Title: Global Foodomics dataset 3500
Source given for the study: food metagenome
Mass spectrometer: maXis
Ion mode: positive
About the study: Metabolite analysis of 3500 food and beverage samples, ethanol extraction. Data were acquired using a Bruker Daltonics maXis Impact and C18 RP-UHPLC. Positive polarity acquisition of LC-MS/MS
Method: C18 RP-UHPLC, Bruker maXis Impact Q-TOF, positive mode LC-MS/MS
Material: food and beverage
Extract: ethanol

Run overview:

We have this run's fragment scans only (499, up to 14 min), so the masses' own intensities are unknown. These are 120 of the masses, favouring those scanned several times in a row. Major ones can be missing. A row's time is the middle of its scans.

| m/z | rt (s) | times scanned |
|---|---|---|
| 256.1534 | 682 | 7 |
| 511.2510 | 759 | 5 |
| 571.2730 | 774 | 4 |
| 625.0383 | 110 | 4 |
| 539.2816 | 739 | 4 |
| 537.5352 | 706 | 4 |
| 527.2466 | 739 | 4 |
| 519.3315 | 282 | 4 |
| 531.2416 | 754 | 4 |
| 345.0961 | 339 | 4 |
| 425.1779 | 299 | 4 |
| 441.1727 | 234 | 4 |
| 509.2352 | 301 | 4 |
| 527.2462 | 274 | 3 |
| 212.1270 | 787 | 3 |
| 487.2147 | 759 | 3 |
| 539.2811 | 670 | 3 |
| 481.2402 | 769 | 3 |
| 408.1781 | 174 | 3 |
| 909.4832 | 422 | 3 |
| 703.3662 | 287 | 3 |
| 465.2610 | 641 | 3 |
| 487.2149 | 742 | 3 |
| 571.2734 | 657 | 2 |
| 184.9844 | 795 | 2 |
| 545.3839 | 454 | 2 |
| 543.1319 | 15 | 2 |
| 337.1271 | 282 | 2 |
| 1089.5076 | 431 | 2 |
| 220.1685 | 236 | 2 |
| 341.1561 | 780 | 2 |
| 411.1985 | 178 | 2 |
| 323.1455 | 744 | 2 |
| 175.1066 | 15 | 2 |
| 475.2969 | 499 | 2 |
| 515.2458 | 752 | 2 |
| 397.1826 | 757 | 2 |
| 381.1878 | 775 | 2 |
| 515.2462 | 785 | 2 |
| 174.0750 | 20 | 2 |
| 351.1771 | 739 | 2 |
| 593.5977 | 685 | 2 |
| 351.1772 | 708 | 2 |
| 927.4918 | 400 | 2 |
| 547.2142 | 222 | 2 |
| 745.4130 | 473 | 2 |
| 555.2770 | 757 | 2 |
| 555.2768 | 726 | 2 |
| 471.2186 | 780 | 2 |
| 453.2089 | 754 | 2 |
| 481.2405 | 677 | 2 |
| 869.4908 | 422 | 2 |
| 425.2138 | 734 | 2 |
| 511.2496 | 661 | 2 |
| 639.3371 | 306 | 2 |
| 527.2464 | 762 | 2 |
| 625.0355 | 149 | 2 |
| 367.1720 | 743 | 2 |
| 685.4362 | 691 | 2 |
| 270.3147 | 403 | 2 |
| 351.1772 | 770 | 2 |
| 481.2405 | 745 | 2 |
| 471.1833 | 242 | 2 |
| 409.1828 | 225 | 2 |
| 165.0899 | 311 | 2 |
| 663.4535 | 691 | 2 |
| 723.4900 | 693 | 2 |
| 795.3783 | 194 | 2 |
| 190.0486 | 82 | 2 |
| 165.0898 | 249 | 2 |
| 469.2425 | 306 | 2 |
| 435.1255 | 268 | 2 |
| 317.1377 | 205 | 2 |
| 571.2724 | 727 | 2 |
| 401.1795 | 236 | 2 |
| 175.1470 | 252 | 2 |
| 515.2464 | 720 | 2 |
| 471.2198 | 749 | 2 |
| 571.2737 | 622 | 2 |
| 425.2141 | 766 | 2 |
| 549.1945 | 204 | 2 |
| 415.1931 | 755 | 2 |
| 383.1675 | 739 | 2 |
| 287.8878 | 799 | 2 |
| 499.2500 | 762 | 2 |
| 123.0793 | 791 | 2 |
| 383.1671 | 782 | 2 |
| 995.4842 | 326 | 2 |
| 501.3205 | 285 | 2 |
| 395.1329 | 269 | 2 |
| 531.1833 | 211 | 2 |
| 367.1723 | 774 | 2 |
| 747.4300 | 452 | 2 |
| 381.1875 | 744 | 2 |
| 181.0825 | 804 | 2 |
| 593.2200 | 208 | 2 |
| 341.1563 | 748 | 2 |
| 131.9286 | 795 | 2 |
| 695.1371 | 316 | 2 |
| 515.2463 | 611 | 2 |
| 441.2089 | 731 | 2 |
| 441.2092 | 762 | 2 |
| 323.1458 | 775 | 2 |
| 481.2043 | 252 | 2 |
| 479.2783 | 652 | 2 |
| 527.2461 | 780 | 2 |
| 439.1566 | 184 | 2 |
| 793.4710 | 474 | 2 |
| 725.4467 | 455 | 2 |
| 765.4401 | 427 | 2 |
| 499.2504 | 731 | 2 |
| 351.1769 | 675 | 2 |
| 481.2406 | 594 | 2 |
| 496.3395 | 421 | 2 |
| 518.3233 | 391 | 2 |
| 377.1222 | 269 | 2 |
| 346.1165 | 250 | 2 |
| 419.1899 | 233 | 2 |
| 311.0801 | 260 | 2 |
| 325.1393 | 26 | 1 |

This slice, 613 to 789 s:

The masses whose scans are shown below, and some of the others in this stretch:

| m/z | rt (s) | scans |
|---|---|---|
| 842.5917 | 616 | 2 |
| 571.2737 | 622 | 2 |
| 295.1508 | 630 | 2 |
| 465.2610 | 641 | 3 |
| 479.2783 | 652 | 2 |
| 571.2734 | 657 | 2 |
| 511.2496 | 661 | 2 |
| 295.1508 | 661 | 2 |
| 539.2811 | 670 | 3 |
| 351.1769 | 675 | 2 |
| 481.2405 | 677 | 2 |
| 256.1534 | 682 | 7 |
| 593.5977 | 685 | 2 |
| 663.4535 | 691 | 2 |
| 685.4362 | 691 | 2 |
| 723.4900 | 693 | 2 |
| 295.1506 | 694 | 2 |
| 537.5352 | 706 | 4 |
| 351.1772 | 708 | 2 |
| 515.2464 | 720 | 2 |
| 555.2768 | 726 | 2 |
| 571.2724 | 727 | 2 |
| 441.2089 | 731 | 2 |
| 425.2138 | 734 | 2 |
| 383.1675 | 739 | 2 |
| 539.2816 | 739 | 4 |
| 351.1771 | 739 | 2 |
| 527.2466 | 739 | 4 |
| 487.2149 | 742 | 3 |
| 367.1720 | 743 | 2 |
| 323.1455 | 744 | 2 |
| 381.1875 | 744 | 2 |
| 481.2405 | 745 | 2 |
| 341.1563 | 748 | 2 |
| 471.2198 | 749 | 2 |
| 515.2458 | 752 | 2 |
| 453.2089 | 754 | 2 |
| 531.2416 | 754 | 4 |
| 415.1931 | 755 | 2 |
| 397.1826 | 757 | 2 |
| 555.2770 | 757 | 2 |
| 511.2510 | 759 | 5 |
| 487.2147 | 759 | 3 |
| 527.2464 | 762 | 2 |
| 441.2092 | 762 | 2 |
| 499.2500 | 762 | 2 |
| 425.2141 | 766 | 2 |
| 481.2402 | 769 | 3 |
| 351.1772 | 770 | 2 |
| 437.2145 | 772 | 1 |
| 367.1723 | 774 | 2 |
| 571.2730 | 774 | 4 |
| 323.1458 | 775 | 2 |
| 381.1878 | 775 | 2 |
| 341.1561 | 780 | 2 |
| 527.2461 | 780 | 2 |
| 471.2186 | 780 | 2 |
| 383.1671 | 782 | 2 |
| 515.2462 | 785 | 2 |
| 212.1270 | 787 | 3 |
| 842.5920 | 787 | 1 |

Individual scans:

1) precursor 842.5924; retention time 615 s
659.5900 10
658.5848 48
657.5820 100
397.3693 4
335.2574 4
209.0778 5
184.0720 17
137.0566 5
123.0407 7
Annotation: [M+H]+ of PS 40:3, C46H84NO10P (rule-based lipid annotation).

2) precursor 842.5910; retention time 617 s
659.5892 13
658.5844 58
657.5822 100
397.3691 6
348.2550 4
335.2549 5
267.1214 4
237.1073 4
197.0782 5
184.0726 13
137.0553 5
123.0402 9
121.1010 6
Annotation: [M+H]+ of PS 40:3, C46H84NO10P (rule-based lipid annotation). Only the total of carbons and double bonds is known.
Assigned peaks:
- 121.1010 = C9H13+
- 197.0782 = C10H13O4+
- 237.1073 = C13H17O4+
- 267.1214 = C14H19O5+
- 335.2549 = C21H35O3+
- 658.5844 = C39H81NO4P+

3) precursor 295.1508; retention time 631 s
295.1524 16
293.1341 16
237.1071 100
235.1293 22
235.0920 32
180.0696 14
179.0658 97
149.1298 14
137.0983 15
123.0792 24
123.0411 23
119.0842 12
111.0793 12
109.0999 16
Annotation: Ion formula probably C16H23O5+. The call may need more than this one scan. Much of the strong signal is not assigned to this ion.

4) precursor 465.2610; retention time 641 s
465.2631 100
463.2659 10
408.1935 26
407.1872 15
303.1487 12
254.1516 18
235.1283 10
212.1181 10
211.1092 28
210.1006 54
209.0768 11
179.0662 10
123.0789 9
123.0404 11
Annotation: No formula scored well. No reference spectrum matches.

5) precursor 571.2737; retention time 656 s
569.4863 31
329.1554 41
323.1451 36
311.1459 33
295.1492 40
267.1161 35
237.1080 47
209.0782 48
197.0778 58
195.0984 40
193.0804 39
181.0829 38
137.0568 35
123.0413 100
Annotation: Ranked ion formulas (unconfirmed): C28H43O12+ 0.26. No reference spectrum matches.

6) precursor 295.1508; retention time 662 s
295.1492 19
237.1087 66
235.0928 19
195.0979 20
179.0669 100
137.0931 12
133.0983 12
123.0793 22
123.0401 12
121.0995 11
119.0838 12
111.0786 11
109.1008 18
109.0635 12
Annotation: Precursor loses C6H10O5 to 133.0983. By mass alone: 109.1008 C8H13+. Ranked ion formulas (unconfirmed): C14H22F3O3+ 0.10. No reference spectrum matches.

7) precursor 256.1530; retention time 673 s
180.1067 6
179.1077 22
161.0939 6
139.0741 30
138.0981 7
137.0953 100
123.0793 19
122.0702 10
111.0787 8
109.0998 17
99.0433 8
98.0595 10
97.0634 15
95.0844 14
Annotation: Composition C13H22NO4+; not identified further.
Assigned peaks:
- 95.0844 = C7H11+
- 97.0634 = C6H9O+
- 98.0595 = C5H8NO+
- 99.0433 = C5H7O2+
- 109.0998 = C8H13+
- 111.0787 = C7H11O+
- 123.0793 = C8H11O+
- 137.0953 = C9H13O+
- 139.0741 = C8H11O2+
- 161.0939 = C11H13O+

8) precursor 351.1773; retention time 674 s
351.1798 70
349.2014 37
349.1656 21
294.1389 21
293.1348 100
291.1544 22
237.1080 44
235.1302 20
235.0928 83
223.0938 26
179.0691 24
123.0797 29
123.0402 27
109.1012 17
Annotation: Precursor loses C2H4O2 to 291.1544. By mass alone: 109.1012 C8H13+. Ranked ion formulas (unconfirmed): C19H27O6+ 0.34. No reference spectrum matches.

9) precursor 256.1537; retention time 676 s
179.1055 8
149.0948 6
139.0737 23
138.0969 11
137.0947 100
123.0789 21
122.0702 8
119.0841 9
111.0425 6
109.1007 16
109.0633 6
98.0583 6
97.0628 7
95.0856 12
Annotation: Composition C13H22NO4+; not identified further.
Assigned peaks:
- 95.0856 = C7H11+
- 97.0628 = C6H9O+
- 98.0583 = C5H8NO+
- 109.0633 = C7H9O+
- 109.1007 = C8H13+
- 111.0425 = C6H7O2+
- 119.0841 = C9H11+
- 123.0789 = C8H11O+
- 137.0947 = C9H13O+
- 139.0737 = C8H11O2+
- 149.0948 = C10H13O+
- 179.1055 = C11H15O2+

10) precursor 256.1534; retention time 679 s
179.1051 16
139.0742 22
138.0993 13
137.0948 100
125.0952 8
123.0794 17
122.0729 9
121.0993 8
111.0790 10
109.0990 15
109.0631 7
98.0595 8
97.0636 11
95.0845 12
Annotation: Composition C13H22NO4+; not identified further.
Assigned peaks:
- 95.0845 = C7H11+
- 97.0636 = C6H9O+
- 98.0595 = C5H8NO+
- 109.0631 = C7H9O+
- 109.0990 = C8H13+
- 111.0790 = C7H11O+
- 121.0993 = C9H13+
- 123.0794 = C8H11O+
- 125.0952 = C8H13O+
- 137.0948 = C9H13O+
- 139.0742 = C8H11O2+
- 179.1051 = C11H15O2+

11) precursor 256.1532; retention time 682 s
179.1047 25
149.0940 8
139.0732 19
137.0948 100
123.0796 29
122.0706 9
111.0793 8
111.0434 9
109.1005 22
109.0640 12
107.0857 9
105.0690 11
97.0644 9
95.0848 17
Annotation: Composition C13H22NO4+; not identified further.
Assigned peaks:
- 95.0848 = C7H11+
- 97.0644 = C6H9O+
- 105.0690 = C8H9+
- 107.0857 = C8H11+
- 109.0640 = C7H9O+
- 109.1005 = C8H13+
- 111.0434 = C6H7O2+
- 111.0793 = C7H11O+
- 123.0796 = C8H11O+
- 137.0948 = C9H13O+
- 139.0732 = C8H11O2+
- 149.0940 = C10H13O+
- 179.1047 = C11H15O2+

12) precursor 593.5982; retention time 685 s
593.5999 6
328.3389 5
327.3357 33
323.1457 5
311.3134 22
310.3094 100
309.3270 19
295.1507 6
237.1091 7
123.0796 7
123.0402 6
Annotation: [M+H]+ of C38H76N2O2; a weak lead is CCCCCCCCCCCCCCCCCC(=O)NCCNC(=O)CCCCCCCCCCCCCCCCC or something close to it.
Assigned peaks:
- 123.0796 = C8H11O+
- 309.3270 = C20H41N2+
- 310.3094 = C20H40NO+
- 327.3357 = C20H43N2O+

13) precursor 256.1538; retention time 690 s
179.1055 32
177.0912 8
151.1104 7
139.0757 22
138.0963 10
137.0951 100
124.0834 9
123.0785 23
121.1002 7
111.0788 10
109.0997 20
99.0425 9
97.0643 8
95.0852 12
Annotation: Composition C13H22NO4+; not identified further.
Assigned peaks:
- 95.0852 = C7H11+
- 97.0643 = C6H9O+
- 99.0425 = C5H7O2+
- 109.0997 = C8H13+
- 111.0788 = C7H11O+
- 121.1002 = C9H13+
- 123.0785 = C8H11O+
- 137.0951 = C9H13O+
- 139.0757 = C8H11O2+
- 151.1104 = C10H15O+
- 177.0912 = C11H13O2+
- 179.1055 = C11H15O2+

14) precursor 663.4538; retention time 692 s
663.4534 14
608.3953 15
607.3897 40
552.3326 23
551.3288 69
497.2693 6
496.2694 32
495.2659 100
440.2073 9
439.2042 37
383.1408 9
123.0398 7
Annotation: Putatively Tris(2,4-di-tert-butylphenyl)phosphate (C42H63O4P, [M+H]+): CC(C)(C)c1ccc(OP(=O)(Oc2ccc(C(C)(C)C)cc2C(C)(C)C)Oc2ccc(C(C)(C)C)cc2C(C)(C)C)c(C(C)(C)C)c1.
Assigned peaks:
- 383.1408 = C22H24O4P+
- 439.2042 = C26H32O4P+
- 495.2659 = C30H40O4P+
- 551.3288 = C34H48O4P+
- 607.3897 = C38H56O4P+
- 663.4534 = precursor

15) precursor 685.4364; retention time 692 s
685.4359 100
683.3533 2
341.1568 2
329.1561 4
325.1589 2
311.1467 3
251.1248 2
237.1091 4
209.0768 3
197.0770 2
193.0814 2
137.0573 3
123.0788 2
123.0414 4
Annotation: Appears at about the same time as scan 14, and the two masses fit one molecule, C42H63O4P, as [M+H]+ there and [M+Na]+ here. So this ion is probably C42H63NaO4P+.

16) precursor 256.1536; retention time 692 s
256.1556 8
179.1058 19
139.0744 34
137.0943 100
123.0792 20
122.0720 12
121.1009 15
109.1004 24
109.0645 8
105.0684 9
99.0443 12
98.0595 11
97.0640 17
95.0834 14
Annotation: Composition C13H22NO4+; not identified further.
Assigned peaks:
- 95.0834 = C7H11+
- 97.0640 = C6H9O+
- 98.0595 = C5H8NO+
- 99.0443 = C5H7O2+
- 105.0684 = C8H9+
- 109.0645 = C7H9O+
- 109.1004 = C8H13+
- 121.1009 = C9H13+
- 123.0792 = C8H11O+
- 137.0943 = C9H13O+
- 139.0744 = C8H11O2+
- 179.1058 = C11H15O2+

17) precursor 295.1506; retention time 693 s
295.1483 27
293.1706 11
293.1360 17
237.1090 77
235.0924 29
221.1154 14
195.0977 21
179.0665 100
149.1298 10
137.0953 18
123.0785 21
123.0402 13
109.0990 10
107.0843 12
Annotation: Ranked ion formulas (unconfirmed): C14H24NaO5+ 0.09. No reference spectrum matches.

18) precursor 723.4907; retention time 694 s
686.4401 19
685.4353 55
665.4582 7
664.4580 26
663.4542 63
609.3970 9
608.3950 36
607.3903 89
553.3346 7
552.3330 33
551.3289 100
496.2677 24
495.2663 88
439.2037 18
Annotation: Composition C41H72O8P+; not identified further. A better scan would help confirm this. Much of the strong signal is not assigned to this ion.

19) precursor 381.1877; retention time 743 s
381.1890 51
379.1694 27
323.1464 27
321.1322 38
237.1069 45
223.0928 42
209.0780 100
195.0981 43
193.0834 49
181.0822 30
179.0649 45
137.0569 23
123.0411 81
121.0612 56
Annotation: Likely formula C18H30O7 ([M+Na]+, ion C18H30NaO7+).
Assigned peaks:
- 121.0612 = C6H10NaO+
- 179.0649 = C8H12NaO3+
- 237.1069 = C11H18NaO4+
- 381.1890 = precursor

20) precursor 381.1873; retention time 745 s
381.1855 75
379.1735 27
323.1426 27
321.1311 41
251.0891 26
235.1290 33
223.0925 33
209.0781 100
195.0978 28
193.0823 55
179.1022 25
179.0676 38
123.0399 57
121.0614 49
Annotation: Likely formula C18H30O7 ([M+Na]+, ion C18H30NaO7+).
Assigned peaks:
- 121.0614 = C6H10NaO+
- 179.1022 = C9H16NaO2+
- 235.1290 = C12H20NaO3+
- 251.0891 = C11H16NaO5+
- 321.1311 = C15H22NaO6+
- 381.1855 = precursor

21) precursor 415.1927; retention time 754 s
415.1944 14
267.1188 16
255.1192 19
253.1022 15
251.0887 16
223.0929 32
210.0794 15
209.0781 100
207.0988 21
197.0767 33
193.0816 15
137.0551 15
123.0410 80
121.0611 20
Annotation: Composition C18H32NaO9+; not identified further. Another ion of the same compound would help confirm this.
Assigned peaks:
- 121.0611 = C6H10NaO+
- 193.0816 = C9H14NaO3+
- 197.0767 = C8H14NaO4+
- 251.0887 = C11H16NaO5+
- 253.1022 = C11H18NaO5+
- 267.1188 = C12H20NaO5+
- 415.1944 = precursor

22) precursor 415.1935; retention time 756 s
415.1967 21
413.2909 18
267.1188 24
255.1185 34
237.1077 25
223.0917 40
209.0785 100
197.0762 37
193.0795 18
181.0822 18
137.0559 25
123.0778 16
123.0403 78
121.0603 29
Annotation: Composition C18H32NaO9+; not identified further. Another ion of the same compound would help confirm this.
Assigned peaks:
- 121.0603 = C6H10NaO+
- 193.0795 = C9H14NaO3+
- 197.0762 = C8H14NaO4+
- 223.0917 = C10H16NaO4+
- 237.1077 = C11H18NaO4+
- 267.1188 = C12H20NaO5+

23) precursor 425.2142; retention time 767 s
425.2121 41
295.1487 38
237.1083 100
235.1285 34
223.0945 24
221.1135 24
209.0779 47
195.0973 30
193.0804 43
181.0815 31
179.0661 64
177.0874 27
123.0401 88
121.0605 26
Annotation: Likely formula C20H34O8 ([M+Na]+, ion C20H34NaO8+).
Assigned peaks:
- 121.0605 = C6H10NaO+
- 179.0661 = C8H12NaO3+
- 181.0815 = C8H14NaO3+
- 193.0804 = C9H14NaO3+
- 195.0973 = C9H16NaO3+
- 425.2121 = precursor

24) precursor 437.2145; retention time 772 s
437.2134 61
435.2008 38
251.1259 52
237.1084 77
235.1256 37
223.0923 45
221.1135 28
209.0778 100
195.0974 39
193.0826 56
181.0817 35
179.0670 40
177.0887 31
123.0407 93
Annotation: Likely formula C21H34O8 ([M+Na]+, ion C21H34NaO8+).
Assigned peaks:
- 181.0817 = C8H14NaO3+
- 195.0974 = C9H16NaO3+
- 235.1256 = C12H20NaO3+
- 437.2134 = precursor

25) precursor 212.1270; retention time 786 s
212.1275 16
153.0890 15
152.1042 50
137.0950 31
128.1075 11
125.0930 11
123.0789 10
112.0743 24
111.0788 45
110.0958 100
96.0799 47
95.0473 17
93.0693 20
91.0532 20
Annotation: Composition C11H18NO3+; not identified further.
Assigned peaks:
- 91.0532 = C7H7+
- 93.0693 = C7H9+
- 95.0473 = C6H7O+
- 96.0799 = C6H10N+
- 110.0958 = C7H12N+
- 111.0788 = C7H11O+
- 112.0743 = C6H10NO+
- 123.0789 = C8H11O+
- 128.1075 = C7H14NO+
- 137.0950 = C9H13O+
- 152.1042 = C9H14NO+
- 153.0890 = C9H13O2+
- 212.1275 = precursor

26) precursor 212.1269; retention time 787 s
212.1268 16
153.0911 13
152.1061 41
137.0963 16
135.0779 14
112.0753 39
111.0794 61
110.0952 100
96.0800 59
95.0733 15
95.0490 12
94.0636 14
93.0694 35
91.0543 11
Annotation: Composition C11H18NO3+; not identified further.
Assigned peaks:
- 91.0543 = C7H7+
- 93.0694 = C7H9+
- 94.0636 = C6H8N+
- 95.0490 = C6H7O+
- 96.0800 = C6H10N+
- 110.0952 = C7H12N+
- 111.0794 = C7H11O+
- 112.0753 = C6H10NO+
- 135.0779 = C9H11O+
- 137.0963 = C9H13O+
- 152.1061 = C9H14NO+
- 153.0911 = C9H13O2+
- 212.1268 = precursor

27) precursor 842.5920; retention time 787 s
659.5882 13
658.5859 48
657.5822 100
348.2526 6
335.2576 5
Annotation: Level 3: PS 40:3 | C46H84NO10P | [M+H]+. Sum composition; the individual chains are not resolved.
Assigned peaks:
- 348.2526 = C21H34NO3+

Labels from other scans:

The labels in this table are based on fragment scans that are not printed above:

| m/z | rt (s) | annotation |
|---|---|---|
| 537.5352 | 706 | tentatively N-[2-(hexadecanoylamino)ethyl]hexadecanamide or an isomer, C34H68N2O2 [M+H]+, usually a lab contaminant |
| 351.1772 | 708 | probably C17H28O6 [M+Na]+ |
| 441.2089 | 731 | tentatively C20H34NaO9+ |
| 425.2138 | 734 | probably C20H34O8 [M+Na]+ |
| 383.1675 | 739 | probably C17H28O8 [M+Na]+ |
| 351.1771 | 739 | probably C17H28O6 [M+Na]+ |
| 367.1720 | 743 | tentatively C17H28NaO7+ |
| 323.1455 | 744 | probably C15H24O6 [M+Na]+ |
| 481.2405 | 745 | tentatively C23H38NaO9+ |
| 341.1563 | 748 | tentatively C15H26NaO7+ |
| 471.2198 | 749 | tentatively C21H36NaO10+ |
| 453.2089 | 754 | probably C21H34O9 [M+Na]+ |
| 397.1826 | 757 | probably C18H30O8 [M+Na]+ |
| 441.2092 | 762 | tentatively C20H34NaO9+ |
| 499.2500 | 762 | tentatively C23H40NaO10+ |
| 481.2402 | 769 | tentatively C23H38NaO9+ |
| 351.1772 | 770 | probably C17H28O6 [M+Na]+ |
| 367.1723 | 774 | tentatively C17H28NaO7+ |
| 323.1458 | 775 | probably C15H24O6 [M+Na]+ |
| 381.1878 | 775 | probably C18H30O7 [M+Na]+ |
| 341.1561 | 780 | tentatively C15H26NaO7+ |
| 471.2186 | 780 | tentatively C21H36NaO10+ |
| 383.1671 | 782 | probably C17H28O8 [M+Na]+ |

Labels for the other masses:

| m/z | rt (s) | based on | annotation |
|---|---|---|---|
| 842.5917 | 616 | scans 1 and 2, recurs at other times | PS 40:3, C46H84NO10P [M+H]+ (perhaps background, or a peak's tail) |
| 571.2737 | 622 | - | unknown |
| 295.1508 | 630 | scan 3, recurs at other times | tentatively C16H23O5+ (the spectrum may be mixed) (perhaps background, or a peak's tail) |
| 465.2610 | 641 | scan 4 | unknown |
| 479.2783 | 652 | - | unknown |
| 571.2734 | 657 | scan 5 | unknown |
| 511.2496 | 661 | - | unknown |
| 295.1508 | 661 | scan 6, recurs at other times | unknown (perhaps background, or a peak's tail) |
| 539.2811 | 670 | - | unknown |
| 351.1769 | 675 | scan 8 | unknown |
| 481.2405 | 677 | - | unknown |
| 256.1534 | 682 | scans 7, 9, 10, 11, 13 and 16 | C13H22NO4+ |
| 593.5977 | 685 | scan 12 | tentatively CCCCCCCCCCCCCCCCCC(=O)NCCNC(=O)CCCCCCCCCCCCCCCCC or an isomer, C38H76N2O2 [M+H]+, usually a lab contaminant |
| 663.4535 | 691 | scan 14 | putatively Tris(2,4-di-tert-butylphenyl)phosphate, C42H63O4P [M+H]+, usually a lab contaminant |
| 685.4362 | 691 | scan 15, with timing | probably [M+Na]+ of the molecule that gives 663.4535 (putatively Tris(2,4-di-tert-butylphenyl)phosphate), usually a lab contaminant |
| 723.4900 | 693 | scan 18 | probably C41H72O8P+ (the spectrum may be mixed) |
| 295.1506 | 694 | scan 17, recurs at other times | unknown (perhaps background, or a peak's tail) |
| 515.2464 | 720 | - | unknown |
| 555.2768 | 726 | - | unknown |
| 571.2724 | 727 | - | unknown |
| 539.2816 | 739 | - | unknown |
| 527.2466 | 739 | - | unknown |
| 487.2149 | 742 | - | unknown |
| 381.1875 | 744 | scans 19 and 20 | probably C18H30O7 [M+Na]+ |
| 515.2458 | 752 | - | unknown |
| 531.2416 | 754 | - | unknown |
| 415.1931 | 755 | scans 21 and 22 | probably C18H32NaO9+ |
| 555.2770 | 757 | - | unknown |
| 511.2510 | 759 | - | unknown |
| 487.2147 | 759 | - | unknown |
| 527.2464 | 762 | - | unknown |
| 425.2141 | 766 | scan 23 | probably C20H34O8 [M+Na]+ |
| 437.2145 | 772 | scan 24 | probably C21H34O8 [M+Na]+ |
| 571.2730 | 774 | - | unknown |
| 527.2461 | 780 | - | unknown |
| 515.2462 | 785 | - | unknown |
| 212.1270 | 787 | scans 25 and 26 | C11H18NO3+ |
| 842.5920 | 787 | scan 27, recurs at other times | PS 40:3, C46H84NO10P [M+H]+ (perhaps background, or a peak's tail) |

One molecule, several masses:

- At 691 s, 2 masses probably come from one molecule, putatively Tris(2,4-di-tert-butylphenyl)phosphate (C42H63O4P), usually a lab contaminant: 663.4535 [M+H]+ and 685.4362 [M+Na]+.